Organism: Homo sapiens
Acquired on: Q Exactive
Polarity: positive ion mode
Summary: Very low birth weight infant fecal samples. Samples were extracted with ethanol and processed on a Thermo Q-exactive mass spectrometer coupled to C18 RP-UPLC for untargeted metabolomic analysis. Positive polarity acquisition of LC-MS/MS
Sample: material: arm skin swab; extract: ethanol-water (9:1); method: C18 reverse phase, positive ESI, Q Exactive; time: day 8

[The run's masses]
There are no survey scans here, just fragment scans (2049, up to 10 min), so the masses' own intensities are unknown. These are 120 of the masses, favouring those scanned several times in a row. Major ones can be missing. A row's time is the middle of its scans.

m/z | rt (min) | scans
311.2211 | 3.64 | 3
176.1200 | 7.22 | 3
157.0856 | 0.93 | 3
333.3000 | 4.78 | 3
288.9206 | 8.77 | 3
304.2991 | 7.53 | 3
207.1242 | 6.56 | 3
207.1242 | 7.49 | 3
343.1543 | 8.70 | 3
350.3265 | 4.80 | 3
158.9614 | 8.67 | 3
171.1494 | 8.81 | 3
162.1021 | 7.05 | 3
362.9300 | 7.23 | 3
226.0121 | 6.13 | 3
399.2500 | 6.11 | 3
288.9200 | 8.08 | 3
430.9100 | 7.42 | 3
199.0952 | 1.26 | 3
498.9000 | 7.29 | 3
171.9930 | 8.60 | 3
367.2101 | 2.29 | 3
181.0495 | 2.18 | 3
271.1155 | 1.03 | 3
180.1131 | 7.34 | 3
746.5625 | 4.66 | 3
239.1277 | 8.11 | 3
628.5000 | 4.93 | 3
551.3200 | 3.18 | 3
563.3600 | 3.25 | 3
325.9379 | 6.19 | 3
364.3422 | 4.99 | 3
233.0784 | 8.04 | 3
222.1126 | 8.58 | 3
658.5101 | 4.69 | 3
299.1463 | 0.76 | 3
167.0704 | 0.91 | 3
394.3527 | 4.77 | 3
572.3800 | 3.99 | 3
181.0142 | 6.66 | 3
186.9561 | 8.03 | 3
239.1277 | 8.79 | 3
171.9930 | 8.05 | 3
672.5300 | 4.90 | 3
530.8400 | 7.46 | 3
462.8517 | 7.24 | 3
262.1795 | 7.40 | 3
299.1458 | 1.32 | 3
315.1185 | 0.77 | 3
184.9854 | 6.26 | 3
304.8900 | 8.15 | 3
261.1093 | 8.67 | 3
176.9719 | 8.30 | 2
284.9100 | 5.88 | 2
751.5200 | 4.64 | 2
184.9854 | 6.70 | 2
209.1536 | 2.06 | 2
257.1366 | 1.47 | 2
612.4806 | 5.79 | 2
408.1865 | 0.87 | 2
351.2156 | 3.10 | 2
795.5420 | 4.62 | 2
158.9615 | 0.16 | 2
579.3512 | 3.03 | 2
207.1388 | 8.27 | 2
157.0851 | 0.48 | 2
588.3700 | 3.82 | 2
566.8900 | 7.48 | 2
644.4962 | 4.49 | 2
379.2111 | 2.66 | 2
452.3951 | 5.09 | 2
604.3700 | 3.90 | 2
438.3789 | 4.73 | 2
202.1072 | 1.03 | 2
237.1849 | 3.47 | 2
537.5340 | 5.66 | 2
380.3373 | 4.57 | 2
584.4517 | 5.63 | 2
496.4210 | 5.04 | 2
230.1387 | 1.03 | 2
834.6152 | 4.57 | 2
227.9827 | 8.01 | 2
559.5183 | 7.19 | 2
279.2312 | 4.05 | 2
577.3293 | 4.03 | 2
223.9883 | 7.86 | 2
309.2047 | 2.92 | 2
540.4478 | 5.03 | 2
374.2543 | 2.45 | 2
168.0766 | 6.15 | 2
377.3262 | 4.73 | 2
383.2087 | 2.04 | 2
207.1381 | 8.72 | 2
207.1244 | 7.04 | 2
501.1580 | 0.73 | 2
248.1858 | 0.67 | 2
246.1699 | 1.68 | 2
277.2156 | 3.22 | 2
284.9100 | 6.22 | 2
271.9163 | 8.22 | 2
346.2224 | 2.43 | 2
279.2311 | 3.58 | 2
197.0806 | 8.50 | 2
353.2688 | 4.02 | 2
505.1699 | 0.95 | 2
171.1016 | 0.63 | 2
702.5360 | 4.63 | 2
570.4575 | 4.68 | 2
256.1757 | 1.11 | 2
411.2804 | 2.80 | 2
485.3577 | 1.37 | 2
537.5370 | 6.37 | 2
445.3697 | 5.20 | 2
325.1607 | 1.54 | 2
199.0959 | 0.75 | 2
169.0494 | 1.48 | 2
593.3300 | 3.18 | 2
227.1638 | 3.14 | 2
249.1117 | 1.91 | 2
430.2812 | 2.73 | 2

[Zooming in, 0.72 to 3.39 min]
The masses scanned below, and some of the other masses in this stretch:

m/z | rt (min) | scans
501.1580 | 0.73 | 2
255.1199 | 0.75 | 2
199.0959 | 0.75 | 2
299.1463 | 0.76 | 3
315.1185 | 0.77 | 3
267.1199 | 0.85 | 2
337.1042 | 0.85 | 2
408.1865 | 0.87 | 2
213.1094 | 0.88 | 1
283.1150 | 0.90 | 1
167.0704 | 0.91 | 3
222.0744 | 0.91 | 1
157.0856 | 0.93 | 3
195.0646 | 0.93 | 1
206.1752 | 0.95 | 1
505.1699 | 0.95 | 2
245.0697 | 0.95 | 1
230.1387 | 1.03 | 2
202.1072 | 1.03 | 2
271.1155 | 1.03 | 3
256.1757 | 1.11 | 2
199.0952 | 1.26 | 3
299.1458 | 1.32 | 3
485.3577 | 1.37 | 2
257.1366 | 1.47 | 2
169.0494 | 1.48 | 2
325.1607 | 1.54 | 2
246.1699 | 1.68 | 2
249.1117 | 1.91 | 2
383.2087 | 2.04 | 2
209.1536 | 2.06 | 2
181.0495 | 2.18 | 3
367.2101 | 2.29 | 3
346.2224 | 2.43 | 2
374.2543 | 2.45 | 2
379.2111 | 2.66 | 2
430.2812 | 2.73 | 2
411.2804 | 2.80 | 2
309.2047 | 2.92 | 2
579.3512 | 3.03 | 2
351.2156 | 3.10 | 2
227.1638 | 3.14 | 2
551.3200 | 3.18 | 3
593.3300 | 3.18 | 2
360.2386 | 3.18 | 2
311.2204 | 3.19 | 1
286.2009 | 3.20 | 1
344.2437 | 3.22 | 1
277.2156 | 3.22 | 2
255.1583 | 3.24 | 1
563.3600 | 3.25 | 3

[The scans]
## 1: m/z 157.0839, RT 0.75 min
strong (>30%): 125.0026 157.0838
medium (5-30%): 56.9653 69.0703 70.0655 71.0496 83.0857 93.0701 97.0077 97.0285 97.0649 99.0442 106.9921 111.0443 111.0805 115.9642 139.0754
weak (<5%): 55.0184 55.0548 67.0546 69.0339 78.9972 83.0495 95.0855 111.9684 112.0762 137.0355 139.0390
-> By mass alone: 112.0762 C6H10NO+, 95.0855 C7H11+, 83.0495 C5H7O+.

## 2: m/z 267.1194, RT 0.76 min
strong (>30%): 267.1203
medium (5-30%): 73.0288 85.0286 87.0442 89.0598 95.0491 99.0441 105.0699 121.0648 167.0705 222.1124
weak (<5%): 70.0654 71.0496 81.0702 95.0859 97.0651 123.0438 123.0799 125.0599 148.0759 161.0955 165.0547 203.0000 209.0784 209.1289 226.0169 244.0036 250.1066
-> By mass alone: 105.0699 C8H9+, 89.0598 C4H9O2+, 87.0442 C4H7O2+, 85.0286 C4H5O2+, 73.0288 C3H5O2+.

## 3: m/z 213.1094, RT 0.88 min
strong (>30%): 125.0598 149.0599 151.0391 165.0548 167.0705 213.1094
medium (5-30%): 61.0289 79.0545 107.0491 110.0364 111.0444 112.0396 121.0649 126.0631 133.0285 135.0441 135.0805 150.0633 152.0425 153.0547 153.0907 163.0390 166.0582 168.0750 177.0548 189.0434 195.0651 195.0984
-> Ion formula probably C9H18NaO4+. The call may need more than this one scan. Much of the strong signal is not assigned to this ion.

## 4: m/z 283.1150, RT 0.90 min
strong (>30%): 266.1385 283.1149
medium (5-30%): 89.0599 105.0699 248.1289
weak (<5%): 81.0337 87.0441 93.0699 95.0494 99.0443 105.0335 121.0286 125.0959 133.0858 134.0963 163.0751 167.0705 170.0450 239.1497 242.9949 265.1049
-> Ion formula probably C12H20NaO6+. A better scan would help confirm this.

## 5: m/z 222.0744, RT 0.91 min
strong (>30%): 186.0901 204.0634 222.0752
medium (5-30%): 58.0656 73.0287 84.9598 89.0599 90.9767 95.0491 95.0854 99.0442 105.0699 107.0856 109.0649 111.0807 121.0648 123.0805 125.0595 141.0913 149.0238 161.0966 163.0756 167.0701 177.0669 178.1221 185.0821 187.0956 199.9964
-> Ion formula probably C11H12NO4+. A better scan would help confirm this.

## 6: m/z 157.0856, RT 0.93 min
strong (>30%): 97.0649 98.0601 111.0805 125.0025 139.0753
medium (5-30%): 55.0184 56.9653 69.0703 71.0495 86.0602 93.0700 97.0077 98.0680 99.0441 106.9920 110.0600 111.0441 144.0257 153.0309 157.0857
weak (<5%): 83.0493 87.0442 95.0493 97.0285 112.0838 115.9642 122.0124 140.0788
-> C8H13O3+; most likely C8H12O3 as [M+H]+. No structure assigned. (p = 0.86).
Possible structures for C8H12O3 [M+H]+ (probability):
  6-(2-oxopropyl)oxan-2-one, CC(=O)CC1CCCC(=O)O1 (14%)
  5-butanoyloxolan-2-one, CCCC(=O)C1CCC(=O)O1 (8%)
  3-(3-oxobutyl)oxolan-2-one, CC(=O)CCC1CCOC1=O (4%)
  other (74%)

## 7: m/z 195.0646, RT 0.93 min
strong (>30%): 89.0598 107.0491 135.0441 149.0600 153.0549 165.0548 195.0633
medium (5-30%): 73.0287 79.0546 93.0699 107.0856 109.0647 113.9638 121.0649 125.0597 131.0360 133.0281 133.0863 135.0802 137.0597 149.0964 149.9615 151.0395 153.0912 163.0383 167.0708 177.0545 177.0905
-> Ion formula C10H11O4+; adduct and structure open. (p = 0.98)

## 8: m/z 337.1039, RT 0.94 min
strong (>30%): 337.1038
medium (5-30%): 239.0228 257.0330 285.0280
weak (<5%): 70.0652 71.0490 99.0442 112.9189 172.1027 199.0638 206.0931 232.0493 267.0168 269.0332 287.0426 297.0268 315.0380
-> Ion formula probably C18H18NaO5+. A better scan would help confirm this.

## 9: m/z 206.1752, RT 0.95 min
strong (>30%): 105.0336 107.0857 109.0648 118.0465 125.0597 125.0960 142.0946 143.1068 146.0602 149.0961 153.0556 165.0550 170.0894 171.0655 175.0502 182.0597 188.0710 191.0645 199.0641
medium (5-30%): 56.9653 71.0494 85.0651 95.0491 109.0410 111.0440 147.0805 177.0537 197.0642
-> Fragments: 143.1068 C8H15O2+, 109.0648 C7H9O+, 107.0857 C8H11+. C10H24NO3+; most likely C10H20O3 as [M+NH4]+. No structure assigned. Much of the strong signal is not assigned to this ion.

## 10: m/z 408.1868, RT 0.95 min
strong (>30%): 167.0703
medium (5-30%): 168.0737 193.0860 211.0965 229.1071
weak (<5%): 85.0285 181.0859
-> Peaks explained: 229.1071 C11H17O5+, 211.0965 C11H15O4+, 167.0703 C9H11O3+. Tentatively COc1cc(CC(O)CO)cc(OC)c1OC1OC(CO)C(O)C(O)C1O or a related isomer (C17H26O10, [M+NH4]+). (p = 0.53)

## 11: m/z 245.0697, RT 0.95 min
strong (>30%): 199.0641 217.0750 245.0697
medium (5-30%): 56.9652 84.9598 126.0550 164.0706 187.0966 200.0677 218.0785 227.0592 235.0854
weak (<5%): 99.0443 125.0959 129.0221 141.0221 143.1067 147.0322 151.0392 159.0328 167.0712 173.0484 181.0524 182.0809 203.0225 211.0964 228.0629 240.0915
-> Reads as metal adduct ion. (p = 0.85)

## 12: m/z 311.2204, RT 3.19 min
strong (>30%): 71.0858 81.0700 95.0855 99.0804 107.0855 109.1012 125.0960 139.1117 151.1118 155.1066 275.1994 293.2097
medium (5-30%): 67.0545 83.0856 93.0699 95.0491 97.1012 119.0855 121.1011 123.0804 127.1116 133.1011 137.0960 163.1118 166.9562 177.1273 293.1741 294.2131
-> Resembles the [M+H-H2O]+ spectrum of 8-hydroxy-8-(3-octyloxiran-2-yl)octanoic acid (CCCCCCCCC1OC1C(O)CCCCCCC(=O)O, m/z 297.2424); the precursor differs by +O -H2. Ion formula C18H31O4+. The link is tentative.

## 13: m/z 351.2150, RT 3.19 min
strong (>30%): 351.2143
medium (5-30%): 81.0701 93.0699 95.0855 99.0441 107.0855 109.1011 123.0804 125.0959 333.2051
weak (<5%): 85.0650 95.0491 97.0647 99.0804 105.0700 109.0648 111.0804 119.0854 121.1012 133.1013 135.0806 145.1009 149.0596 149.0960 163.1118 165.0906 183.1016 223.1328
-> Assigned ions: 107.0855 C8H11+, 99.0441 C5H7O2+, 95.0855 C7H11+. C20H31O5+; most likely C20H30O5 as [M+H]+. No structure assigned. (p = 0.79)

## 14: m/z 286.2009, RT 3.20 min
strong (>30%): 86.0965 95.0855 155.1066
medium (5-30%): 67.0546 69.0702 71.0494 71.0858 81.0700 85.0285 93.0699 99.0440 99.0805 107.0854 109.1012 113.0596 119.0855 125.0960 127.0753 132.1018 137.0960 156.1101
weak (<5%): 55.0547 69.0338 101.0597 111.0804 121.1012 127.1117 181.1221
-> Ion formula C15H28NO4+; adduct and structure open. (p = 1.00)

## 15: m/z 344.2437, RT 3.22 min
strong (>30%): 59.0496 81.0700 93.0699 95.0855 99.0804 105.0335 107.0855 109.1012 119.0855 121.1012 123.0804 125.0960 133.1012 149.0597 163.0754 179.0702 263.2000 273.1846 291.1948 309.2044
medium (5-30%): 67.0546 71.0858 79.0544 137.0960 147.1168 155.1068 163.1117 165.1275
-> Assigned product ions: 291.1948 C18H27O3+, 179.0702 C10H11O3+, 163.0754 C10H11O2+, 149.0597 C9H9O2+, 95.0855 C7H11+, 93.0699 C7H9+. C18H34NO5+; most likely C18H30O5 as [M+NH4]+. No structure assigned. (p = 0.99)

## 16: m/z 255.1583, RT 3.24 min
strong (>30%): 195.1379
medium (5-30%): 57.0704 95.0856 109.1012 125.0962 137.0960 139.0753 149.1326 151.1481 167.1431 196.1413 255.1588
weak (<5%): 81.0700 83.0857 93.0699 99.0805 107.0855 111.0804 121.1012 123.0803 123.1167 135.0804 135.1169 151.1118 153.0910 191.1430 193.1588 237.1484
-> Ion formula C14H23O4+; adduct and structure open. (p = 0.99)

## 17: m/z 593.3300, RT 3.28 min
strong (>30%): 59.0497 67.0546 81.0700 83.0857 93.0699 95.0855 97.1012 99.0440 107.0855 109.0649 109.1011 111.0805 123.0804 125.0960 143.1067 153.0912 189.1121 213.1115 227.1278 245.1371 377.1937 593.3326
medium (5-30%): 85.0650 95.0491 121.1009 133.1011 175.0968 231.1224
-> Ion formula probably C32H49O10+. This ion alone may not settle the call. (p = 0.64)

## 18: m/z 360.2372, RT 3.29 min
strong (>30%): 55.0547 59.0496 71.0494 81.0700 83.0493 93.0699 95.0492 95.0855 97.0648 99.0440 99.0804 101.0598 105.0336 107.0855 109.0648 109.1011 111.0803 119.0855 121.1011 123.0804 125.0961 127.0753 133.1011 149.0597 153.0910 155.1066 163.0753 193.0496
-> Peaks explained: 163.0753 C10H11O2+, 149.0597 C9H9O2+, 109.1011 C8H13+, 95.0855 C7H11+, 83.0493 C5H7O+, 59.0496 C3H7O+. C18H34NO6+; most likely C18H30O6 as [M+NH4]+. No structure assigned. (p = 0.80)

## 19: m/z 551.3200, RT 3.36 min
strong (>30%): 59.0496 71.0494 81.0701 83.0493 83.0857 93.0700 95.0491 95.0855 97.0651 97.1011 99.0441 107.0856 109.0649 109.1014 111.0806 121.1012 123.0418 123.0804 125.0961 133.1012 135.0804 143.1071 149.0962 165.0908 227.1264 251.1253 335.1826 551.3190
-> Candidate ion formulas, none certain: C28H48NaO9+, score 0.11. By mass alone: 133.1012 C10H13+, 107.0856 C8H11+, 95.0855 C7H11+, 93.0700 C7H9+, 81.0701 C6H9+.

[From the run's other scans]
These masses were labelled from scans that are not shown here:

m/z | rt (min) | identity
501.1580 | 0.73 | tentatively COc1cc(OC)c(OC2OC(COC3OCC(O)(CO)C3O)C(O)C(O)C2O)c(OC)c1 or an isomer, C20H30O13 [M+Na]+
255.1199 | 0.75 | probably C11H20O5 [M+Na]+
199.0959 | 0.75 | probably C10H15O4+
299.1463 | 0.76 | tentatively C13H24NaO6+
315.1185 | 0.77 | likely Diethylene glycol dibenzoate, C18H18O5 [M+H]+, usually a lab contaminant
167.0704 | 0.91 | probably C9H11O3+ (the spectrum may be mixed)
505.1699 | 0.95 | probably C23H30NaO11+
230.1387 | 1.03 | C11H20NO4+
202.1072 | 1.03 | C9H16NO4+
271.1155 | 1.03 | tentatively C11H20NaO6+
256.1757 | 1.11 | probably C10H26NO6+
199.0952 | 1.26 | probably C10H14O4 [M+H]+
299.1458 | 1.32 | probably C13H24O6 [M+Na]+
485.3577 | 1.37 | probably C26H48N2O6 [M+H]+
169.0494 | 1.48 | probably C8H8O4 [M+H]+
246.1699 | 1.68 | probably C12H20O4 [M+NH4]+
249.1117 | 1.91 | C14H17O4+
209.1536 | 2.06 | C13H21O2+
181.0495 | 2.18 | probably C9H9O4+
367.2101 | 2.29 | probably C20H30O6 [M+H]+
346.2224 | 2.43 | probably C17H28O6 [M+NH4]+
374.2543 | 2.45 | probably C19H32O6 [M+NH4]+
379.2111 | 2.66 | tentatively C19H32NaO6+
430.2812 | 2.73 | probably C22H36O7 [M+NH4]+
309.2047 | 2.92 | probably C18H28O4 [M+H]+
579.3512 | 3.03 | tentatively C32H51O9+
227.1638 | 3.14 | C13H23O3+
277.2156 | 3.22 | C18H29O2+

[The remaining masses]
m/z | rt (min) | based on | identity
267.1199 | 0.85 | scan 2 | not assigned
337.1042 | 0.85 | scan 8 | tentatively C18H18NaO5+
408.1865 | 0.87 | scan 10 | tentatively COc1cc(CC(O)CO)cc(OC)c1OC1OC(CO)C(O)C(O)C1O or an isomer, C17H26O10 [M+NH4]+
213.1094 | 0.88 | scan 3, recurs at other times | tentatively C9H18NaO4+ (the spectrum may be mixed) (perhaps background, or a peak's tail)
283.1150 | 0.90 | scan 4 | tentatively C12H20NaO6+
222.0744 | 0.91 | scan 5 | tentatively C11H12NO4+
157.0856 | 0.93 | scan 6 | probably C8H12O3 [M+H]+
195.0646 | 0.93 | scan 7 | C10H11O4+
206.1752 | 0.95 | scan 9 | probably C10H20O3 [M+NH4]+ (the spectrum may be mixed)
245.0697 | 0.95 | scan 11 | probably a metal adduct ion
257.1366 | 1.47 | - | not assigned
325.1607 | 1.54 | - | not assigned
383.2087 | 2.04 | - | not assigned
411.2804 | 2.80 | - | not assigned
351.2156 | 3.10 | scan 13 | probably C20H30O5 [M+H]+
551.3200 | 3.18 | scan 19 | not assigned
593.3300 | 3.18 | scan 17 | tentatively C32H49O10+
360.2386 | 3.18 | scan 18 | probably C18H30O6 [M+NH4]+
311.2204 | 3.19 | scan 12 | C18H31O4+
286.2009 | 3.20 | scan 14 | C15H28NO4+
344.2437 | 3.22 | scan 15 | probably C18H30O5 [M+NH4]+
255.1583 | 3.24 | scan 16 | C14H23O4+
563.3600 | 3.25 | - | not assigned